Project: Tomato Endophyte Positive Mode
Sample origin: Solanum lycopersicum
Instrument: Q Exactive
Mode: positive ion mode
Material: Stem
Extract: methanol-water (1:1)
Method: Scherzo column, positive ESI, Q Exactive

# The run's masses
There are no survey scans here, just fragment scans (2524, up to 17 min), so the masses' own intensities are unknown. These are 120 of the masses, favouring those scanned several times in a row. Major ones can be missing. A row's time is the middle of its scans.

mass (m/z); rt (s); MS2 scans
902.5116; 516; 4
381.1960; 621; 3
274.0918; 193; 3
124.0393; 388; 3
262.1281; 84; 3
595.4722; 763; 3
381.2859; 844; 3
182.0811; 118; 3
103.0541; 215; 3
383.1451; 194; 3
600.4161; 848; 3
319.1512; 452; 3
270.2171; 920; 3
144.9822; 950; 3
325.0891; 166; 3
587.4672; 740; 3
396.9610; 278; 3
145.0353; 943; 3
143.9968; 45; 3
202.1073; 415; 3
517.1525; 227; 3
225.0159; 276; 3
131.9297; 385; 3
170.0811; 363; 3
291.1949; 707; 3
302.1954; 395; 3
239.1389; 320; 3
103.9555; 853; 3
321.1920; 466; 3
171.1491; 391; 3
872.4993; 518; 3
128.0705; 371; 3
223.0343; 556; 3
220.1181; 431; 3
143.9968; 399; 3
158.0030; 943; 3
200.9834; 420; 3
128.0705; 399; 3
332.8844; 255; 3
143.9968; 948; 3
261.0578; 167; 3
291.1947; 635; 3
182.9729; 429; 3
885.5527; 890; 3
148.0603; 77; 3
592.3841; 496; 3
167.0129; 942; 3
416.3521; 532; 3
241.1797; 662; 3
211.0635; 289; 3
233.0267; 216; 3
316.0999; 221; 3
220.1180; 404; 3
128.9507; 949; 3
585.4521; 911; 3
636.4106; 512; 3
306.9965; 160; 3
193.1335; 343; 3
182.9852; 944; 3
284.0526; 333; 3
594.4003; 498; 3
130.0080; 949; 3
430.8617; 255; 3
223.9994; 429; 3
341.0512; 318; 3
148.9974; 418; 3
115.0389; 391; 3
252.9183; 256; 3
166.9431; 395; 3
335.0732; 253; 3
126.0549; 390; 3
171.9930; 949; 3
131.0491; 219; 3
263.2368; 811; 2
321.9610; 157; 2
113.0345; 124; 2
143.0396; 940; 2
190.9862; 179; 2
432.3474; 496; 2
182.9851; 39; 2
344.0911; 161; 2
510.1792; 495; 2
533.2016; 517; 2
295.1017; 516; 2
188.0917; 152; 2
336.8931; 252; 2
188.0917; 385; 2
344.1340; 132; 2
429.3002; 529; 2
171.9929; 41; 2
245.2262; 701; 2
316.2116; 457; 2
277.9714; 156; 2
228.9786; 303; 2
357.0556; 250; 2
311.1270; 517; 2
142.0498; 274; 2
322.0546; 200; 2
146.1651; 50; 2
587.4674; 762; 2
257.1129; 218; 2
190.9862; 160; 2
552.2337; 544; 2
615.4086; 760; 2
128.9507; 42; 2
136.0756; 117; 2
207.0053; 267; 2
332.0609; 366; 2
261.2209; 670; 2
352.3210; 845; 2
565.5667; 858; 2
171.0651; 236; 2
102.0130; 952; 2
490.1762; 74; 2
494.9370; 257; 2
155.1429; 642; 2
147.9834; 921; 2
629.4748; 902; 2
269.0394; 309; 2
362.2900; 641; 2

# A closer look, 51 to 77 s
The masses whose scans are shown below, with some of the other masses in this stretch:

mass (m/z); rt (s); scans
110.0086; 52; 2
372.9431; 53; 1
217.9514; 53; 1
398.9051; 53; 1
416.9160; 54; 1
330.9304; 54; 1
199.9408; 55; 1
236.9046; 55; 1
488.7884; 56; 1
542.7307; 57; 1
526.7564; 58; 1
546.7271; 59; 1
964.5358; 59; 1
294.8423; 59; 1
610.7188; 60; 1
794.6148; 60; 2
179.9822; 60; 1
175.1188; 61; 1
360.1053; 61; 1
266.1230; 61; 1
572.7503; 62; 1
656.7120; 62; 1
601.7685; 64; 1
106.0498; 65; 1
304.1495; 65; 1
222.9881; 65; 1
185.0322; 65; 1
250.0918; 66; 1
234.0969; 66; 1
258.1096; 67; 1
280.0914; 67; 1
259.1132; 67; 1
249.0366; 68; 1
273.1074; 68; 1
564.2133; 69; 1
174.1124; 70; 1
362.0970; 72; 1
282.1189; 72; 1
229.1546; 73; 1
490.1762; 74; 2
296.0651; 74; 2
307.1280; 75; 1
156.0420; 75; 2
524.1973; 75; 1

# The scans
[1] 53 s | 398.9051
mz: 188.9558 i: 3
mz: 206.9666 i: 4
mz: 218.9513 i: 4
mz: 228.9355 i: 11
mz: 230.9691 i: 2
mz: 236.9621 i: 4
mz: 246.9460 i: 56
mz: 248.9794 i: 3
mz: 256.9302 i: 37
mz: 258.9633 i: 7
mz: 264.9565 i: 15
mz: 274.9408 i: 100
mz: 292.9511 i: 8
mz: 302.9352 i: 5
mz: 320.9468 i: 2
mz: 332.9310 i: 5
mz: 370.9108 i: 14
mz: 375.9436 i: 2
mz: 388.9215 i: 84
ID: Reads as inorganic or metal-containing ion.

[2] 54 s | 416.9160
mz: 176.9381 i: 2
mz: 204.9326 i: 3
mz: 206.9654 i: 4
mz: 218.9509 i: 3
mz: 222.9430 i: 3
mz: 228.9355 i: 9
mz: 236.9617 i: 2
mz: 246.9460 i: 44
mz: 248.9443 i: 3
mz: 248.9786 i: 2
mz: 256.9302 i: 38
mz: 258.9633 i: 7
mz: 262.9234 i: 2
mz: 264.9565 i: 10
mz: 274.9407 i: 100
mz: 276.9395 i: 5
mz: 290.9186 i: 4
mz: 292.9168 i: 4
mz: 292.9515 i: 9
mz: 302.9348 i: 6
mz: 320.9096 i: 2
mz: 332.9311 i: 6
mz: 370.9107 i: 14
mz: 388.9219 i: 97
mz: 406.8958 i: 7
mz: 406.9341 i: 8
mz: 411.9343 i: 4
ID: Reads as inorganic or metal-containing ion.

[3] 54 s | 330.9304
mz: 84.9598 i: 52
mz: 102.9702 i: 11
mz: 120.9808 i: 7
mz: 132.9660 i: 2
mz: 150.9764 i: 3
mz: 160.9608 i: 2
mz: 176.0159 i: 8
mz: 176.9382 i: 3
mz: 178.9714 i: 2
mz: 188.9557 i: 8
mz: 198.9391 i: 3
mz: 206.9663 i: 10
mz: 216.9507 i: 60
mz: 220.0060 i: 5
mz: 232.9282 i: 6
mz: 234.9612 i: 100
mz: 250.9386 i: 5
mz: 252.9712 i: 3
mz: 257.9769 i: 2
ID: Reads as inorganic or metal-containing ion.

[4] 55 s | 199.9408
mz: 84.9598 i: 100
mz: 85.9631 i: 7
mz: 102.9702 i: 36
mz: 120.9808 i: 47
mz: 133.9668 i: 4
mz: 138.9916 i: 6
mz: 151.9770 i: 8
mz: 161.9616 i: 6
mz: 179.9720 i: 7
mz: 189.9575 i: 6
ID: Reads as inorganic or metal-containing ion.

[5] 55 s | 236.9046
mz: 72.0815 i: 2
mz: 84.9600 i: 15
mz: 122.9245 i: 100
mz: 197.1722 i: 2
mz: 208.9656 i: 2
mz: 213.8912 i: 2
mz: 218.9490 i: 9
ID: Reads as inorganic or metal-containing ion. A better scan would help confirm this.

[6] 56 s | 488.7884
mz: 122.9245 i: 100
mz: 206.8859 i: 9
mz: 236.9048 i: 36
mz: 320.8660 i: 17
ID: Reads as inorganic or metal-containing ion.

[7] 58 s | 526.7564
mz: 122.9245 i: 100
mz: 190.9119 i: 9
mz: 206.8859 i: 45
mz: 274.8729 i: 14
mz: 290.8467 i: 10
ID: Reads as inorganic or metal-containing ion.

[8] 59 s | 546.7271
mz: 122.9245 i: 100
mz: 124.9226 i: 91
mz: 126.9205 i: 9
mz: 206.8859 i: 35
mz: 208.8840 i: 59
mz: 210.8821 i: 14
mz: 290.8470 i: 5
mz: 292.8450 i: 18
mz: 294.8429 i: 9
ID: Reads as inorganic or metal-containing ion.

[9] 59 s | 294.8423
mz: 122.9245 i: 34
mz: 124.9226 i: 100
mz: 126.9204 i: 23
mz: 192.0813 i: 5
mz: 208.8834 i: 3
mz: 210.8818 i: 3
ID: Reads as inorganic or metal-containing ion.

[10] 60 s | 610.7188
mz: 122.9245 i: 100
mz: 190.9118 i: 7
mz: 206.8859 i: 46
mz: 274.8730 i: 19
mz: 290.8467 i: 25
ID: Reads as inorganic or metal-containing ion.

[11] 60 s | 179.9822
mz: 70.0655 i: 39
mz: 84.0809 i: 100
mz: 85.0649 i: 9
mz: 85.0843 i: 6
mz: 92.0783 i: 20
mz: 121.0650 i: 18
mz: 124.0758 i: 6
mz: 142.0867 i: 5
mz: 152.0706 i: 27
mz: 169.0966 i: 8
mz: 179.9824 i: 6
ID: No formula scored well. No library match.

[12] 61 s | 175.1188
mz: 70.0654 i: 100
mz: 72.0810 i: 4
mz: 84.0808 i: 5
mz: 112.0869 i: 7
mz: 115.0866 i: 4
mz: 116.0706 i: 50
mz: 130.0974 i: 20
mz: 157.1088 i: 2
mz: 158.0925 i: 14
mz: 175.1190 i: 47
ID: Likely Arginine, NC(N)=NCCCC(N)C(=O)O (C6H14N4O2, [M+H]+). Class: Carboxylic acids and derivatives.
Annotated peaks:
175.1190 C6H15N4O2+ (precursor)
158.0925 C6H12N3O2+ (loss of NH3)
130.0974 C5H12N3O+ (loss of CH3NO)
116.0706 C5H10NO2+ (loss of CH5N3)
115.0866 C5H11N2O+ (loss of CH4N2O)
112.0869 C5H10N3+ (loss of CH5NO2)
84.0808 C5H10N+ (loss of CH5N3O2)
72.0810 C4H10N+
70.0654 C4H8N+
Chance of each structure for C6H14N4O2 [M+H]+:
Arginine, NC(N)=NCCCC(N)C(=O)O 0.84
other 0.16

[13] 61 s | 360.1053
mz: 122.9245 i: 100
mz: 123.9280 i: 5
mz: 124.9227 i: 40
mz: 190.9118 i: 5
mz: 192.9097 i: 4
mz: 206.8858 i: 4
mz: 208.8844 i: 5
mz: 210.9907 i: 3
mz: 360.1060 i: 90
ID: Best ion formula, uncertain: C13H23KNO8+. This ion alone may not settle the call. Much of the strong signal is not assigned to this ion.

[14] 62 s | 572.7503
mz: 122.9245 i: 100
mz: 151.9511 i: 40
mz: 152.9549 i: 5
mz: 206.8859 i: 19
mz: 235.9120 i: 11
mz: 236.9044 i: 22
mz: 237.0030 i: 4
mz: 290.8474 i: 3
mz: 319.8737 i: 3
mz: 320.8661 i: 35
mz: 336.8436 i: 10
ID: Reads as inorganic or metal-containing ion.

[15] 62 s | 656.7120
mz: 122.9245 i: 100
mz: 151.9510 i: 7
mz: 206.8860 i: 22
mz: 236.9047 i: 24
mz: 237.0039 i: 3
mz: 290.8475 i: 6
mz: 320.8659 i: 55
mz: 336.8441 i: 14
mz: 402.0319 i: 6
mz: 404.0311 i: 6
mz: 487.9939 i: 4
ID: Reads as inorganic or metal-containing ion.

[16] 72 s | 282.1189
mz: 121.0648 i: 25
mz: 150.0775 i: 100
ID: Best ion formula, uncertain: C11H16N5O4+.
Annotated peaks:
150.0775 C6H8N5+
121.0648 C8H9O+

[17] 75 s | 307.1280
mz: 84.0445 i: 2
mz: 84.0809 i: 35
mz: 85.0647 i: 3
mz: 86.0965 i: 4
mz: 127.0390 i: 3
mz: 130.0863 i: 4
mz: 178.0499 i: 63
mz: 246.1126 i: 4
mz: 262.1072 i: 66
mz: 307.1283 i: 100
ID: C15H19N2O5+; most likely C15H18N2O5 as [M+H]+. No structure assigned.
Annotated peaks:
307.1283 C15H19N2O5+ (precursor)
262.1072 C14H16NO4+ (loss of CH3NO)
246.1126 C14H16NO3+ (loss of CH3NO2)
178.0499 C9H8NO3+
130.0863 C6H12NO2+
127.0390 C6H7O3+
86.0965 C5H12N+
85.0647 C5H9O+
84.0809 C5H10N+

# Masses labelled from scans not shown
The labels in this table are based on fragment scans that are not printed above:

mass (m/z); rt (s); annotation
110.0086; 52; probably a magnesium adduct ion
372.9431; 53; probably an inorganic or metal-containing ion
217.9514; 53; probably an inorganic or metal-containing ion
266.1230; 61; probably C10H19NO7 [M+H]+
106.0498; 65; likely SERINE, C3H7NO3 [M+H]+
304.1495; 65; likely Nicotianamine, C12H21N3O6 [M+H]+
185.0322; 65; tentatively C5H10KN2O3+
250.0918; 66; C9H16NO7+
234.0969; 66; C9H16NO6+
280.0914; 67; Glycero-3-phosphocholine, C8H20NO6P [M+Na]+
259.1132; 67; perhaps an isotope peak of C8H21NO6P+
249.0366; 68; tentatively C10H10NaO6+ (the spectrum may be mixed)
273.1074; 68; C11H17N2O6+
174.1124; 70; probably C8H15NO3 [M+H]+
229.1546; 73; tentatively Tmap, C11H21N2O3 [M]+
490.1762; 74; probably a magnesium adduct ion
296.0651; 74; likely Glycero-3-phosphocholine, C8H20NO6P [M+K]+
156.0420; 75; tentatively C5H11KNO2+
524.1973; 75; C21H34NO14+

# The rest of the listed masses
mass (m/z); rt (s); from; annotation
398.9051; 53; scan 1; probably an inorganic or metal-containing ion
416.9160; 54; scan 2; probably an inorganic or metal-containing ion
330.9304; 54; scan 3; probably an inorganic or metal-containing ion
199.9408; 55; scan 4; probably an inorganic or metal-containing ion
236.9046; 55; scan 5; probably an inorganic or metal-containing ion
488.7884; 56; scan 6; probably an inorganic or metal-containing ion
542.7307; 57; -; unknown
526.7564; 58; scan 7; probably an inorganic or metal-containing ion
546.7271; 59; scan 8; probably an inorganic or metal-containing ion
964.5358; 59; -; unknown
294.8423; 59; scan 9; probably an inorganic or metal-containing ion
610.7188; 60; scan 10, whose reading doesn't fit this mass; unknown
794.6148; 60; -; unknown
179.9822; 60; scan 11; unknown
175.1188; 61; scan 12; likely Arginine, C6H14N4O2 [M+H]+
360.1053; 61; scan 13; tentatively C13H23KNO8+ (the spectrum may be mixed)
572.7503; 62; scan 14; probably an inorganic or metal-containing ion
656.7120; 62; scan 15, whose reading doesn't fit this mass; unknown
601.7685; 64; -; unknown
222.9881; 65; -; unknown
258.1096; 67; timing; probably [M+H]+ of the molecule that gives 280.0914 (Glycero-3-phosphocholine)
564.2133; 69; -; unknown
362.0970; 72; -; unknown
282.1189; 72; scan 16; tentatively C11H16N5O4+
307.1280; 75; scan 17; probably C15H18N2O5 [M+H]+

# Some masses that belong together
- At 67 s, 2 masses probably come from one molecule, Glycero-3-phosphocholine (C8H20NO6P): 280.0914 [M+Na]+ and 258.1096 [M+H]+.